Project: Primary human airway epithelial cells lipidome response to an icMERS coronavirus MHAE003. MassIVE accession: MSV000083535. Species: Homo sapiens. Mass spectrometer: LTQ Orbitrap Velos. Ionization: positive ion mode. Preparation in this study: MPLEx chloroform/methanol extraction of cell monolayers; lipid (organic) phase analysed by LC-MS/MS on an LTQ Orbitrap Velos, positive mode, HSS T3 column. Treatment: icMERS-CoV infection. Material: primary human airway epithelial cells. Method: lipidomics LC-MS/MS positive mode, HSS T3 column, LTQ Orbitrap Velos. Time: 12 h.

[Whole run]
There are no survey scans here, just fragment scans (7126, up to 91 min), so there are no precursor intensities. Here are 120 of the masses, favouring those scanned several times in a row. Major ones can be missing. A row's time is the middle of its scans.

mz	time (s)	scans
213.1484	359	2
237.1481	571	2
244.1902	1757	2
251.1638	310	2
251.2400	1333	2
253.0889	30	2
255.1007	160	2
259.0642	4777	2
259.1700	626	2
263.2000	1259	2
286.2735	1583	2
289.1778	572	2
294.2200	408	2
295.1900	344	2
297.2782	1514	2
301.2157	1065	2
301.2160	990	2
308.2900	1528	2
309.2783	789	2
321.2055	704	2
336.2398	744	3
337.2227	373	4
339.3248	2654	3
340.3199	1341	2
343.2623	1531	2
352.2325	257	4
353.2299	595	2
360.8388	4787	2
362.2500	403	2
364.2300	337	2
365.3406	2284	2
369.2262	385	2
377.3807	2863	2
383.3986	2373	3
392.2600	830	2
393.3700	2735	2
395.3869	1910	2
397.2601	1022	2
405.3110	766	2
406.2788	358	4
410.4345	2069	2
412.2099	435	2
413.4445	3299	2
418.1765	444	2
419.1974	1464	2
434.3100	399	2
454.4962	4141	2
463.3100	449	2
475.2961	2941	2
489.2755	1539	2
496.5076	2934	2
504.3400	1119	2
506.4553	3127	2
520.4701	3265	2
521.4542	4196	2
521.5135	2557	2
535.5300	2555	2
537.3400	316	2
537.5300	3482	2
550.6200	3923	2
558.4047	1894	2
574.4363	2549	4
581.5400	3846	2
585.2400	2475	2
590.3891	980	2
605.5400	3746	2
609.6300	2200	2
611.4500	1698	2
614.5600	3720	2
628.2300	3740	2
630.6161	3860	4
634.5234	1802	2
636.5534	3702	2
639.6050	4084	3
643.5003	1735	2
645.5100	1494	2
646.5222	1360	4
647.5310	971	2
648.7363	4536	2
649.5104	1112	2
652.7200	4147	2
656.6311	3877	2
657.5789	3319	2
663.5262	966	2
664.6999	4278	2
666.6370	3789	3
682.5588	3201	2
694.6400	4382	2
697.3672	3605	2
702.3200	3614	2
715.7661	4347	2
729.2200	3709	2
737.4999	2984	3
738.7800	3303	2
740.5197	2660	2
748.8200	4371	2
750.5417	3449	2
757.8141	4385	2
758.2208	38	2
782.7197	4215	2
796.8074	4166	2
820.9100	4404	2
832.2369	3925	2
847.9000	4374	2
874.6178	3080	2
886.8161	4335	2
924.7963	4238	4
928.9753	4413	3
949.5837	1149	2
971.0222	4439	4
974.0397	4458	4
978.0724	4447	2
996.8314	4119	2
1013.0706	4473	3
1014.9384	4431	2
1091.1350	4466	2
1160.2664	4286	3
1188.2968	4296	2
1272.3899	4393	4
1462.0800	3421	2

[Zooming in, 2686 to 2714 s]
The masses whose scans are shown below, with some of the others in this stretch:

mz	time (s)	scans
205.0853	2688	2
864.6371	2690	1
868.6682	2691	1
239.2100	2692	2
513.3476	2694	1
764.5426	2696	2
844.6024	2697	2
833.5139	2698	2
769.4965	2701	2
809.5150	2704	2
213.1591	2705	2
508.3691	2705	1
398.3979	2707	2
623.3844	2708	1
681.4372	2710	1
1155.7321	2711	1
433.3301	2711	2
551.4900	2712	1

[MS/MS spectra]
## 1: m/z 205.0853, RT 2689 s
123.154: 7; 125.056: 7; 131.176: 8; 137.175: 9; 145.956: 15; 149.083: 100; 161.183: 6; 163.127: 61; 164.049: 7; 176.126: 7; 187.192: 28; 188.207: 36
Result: Tentative composition C12H13O3+. This scan alone may not settle the call. Some main peaks are unassigned, so the spectrum may be mixed.

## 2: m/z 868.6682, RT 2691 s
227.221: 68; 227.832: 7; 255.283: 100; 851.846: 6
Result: Tentative composition C46H94NO13+. This scan alone may not settle the call. Some main peaks are unassigned, so the spectrum may be mixed.

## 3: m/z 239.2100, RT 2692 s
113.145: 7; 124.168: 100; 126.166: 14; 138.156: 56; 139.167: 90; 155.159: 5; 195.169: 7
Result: Composition C14H27N2O+; not identified further. This scan alone may not settle the call. Some main peaks are unassigned, so the spectrum may be mixed.

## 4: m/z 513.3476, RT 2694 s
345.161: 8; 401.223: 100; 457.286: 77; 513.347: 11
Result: Tentative composition C32H50O3P+.
Structure candidates for C32H49O3P [M+H]+, most likely first:
- 12% CC(C)COp1oc2c(C(C)(C)C)cc(C(C)(C)C)cc2c2cc(C(C)(C)C)cc(C(C)(C)C)c2o1
- 8% CCCCOp1oc2c(C(C)(C)C)cc(C(C)(C)C)cc2c2cc(C(C)(C)C)cc(C(C)(C)C)c2o1 (in silico)
- 4% CC(C)COp1oc2c(CC(C)C)cc(CC(C)C)cc2c2cc(CC(C)C)cc(CC(C)C)c2o1
- 76% none of these
Peak assignments:
- 513.347 = precursor
- 457.286 = C28H42O3P+ loss of C4H8
- 401.223 = C24H34O3P+
- 345.161 = C20H26O3P+

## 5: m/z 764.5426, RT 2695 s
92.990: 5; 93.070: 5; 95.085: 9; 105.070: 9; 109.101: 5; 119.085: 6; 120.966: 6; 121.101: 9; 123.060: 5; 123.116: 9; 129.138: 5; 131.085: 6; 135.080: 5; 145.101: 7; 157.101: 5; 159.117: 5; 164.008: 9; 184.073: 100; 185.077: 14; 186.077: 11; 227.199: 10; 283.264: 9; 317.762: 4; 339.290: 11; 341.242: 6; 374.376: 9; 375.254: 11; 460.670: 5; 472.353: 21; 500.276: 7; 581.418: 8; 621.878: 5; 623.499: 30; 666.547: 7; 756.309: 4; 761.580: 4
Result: Tentatively the lipid PS 34:0 (C40H78NO10P, [M+H]+).
Peak assignments:
- 623.499 = C34H72O7P+
- 581.418 = C30H62O8P+
- 472.353 = C26H51NO4P+
- 375.254 = C23H35O4+
- 374.376 = C26H48N+
- 341.242 = C16H38O5P+
- 339.290 = C21H39O3+
- 283.264 = C18H35O2+
- 227.199 = C14H27O2+
- 184.073 = C5H15NO4P+
- 159.117 = C12H15+
- 157.101 = C12H13+
- 145.101 = C11H13+
- 135.080 = C9H11O+
- 131.085 = C10H11+
- 123.116 = C9H15+
- 121.101 = C9H13+
- 119.085 = C9H11+
- 109.101 = C8H13+
- 105.070 = C8H9+
- 95.085 = C7H11+
- 93.070 = C7H9+

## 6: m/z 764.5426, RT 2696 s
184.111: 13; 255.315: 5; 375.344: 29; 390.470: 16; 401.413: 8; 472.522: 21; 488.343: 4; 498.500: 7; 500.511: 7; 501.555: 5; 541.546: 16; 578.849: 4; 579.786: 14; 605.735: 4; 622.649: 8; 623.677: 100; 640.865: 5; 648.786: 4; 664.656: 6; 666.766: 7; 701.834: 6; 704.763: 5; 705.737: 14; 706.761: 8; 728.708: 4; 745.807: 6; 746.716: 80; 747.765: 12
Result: Tentative composition C40H79NO10P+. Some main peaks are unassigned, so the spectrum may be mixed.

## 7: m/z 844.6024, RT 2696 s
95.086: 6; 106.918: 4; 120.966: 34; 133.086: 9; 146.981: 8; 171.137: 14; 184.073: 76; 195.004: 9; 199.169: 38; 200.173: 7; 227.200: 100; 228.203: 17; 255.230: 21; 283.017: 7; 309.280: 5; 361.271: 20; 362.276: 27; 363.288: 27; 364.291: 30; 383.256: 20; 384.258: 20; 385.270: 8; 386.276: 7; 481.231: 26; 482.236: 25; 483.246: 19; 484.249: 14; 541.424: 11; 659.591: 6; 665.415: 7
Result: Tentatively the lipid PS 40:2 (C46H86NO10P, [M+H]+).
Peak assignments:
- 541.424 = C28H62O7P+
- 385.270 = C18H42O6P+
- 363.288 = C23H39O3+
- 361.271 = C23H37O3+
- 309.280 = C20H37O2+
- 255.230 = C16H31O2+
- 227.200 = C14H27O2+
- 199.169 = C12H23O2+
- 195.004 = C5H8O6P+
- 184.073 = C5H15NO4P+
- 171.137 = C10H19O2+
- 95.086 = C7H11+

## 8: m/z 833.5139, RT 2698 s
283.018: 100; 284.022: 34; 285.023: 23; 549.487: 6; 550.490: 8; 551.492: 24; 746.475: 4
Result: Tentative composition C41H79NaO13P+. Likely class: Glycerophospholipids.
Peak assignments:
- 283.018 = C6H13NaO9P+

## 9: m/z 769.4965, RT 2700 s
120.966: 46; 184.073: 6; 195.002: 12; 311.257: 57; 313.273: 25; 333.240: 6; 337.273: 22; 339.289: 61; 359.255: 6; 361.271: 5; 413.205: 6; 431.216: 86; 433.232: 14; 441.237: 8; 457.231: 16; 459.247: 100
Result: Tentative composition C40H75NaO10P+. Likely class: Glycerophospholipids.
Peak assignments:
- 339.289 = C21H39O3+
- 313.273 = C19H37O3+
- 311.257 = C19H35O3+
- 195.002 = C3H9NaO6P+

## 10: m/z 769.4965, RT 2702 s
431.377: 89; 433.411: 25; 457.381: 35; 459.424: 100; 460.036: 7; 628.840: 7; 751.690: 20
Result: Tentative composition C40H75NaO10P+. This ion alone may not settle the call.

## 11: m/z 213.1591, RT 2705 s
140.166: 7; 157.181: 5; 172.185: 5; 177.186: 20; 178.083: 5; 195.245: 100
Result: Composition C11H21N2O2+; not identified further. This scan alone may not settle the call. Some main peaks are unassigned, so the spectrum may be mixed.

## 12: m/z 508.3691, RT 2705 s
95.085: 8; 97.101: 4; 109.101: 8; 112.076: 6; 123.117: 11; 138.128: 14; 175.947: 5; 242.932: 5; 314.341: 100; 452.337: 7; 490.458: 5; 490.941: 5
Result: By mass alone: 138.128 C9H16N+, 123.117 C9H15+, 109.101 C8H13+, 95.085 C7H11+. Tentative formulas, best first: C28H50N3O5+, score 0.12. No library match.

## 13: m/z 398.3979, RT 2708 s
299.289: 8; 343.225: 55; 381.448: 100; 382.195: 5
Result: Tentative composition C25H52NO2+. Some main peaks are unassigned, so the spectrum may be mixed.

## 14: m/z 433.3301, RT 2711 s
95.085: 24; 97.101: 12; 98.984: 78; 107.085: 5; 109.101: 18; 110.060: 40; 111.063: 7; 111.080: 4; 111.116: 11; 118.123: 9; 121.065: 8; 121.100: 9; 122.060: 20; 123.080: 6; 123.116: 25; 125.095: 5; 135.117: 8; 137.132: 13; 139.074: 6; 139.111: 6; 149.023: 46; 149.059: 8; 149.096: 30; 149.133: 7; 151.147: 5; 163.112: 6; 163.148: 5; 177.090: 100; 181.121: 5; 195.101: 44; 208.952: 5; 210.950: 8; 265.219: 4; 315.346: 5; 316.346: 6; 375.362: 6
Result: Tentative composition C27H45O4+. This scan alone may not settle the call.
Peak assignments:
- 195.101 = C11H15O3+
- 181.121 = C11H17O2+
- 177.090 = C11H13O2+
- 163.148 = C12H19+
- 163.112 = C11H15O+
- 151.147 = C11H19+
- 149.133 = C11H17+
- 149.096 = C10H13O+
- 149.059 = C9H9O2+
- 149.023 = C8H5O3+
- 139.111 = C9H15O+
- 139.074 = C8H11O2+
- 137.132 = C10H17+
- 135.117 = C10H15+
- 125.095 = C8H13O+
- 123.116 = C9H15+
- 123.080 = C8H11O+
- 121.100 = C9H13+
- 121.065 = C8H9O+
- 111.116 = C8H15+
- 111.080 = C7H11O+
- 109.101 = C8H13+
- 107.085 = C8H11+
- 97.101 = C7H13+
- 95.085 = C7H11+

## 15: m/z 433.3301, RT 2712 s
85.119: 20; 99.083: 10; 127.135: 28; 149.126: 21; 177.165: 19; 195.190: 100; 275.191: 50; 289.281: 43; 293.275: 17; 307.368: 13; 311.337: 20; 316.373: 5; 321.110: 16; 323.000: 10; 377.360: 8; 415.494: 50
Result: Tentative composition C27H45O4+. This scan alone may not settle the call. Some main peaks are unassigned, so the spectrum may be mixed.

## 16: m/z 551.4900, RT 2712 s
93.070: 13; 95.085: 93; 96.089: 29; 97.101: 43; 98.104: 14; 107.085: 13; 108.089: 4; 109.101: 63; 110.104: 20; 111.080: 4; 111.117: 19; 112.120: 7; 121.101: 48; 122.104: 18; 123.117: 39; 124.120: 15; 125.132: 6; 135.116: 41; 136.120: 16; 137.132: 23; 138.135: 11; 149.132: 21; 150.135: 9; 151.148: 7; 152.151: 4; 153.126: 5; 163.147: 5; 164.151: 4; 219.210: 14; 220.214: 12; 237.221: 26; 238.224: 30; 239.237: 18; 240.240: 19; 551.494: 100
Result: By mass alone: 163.147 C12H19+, 151.148 C11H19+, 149.132 C11H17+, 137.132 C10H17+, 135.116 C10H15+, 125.132 C9H17+, 123.117 C9H15+, 121.101 C9H13+, 111.117 C8H15+, 109.101 C8H13+, 107.085 C8H11+, 97.101 C7H13+, 95.085 C7H11+, 93.070 C7H9+. Formula: undetermined. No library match.

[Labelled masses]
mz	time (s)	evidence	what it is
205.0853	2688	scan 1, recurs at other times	tentatively C12H13O3+ (the spectrum may be mixed) (perhaps background, or a peak's tail)
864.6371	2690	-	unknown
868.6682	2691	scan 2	tentatively C46H94NO13+ (the spectrum may be mixed)
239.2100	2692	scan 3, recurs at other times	probably C14H27N2O+ (the spectrum may be mixed) (perhaps background, or a peak's tail)
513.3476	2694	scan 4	tentatively C32H50O3P+
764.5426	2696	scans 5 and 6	tentatively PS 34:0, C40H78NO10P [M+H]+
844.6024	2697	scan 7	tentatively PS 40:2, C46H86NO10P [M+H]+
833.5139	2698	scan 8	tentatively C41H79NaO13P+
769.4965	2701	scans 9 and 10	tentatively C40H75NaO10P+
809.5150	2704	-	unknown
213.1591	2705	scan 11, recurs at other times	probably C11H21N2O2+ (the spectrum may be mixed) (perhaps background, or a peak's tail)
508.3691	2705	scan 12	unknown
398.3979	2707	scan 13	tentatively C25H52NO2+ (the spectrum may be mixed)
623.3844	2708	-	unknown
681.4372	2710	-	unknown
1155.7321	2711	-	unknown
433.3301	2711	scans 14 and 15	tentatively C27H45O4+
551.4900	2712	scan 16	unknown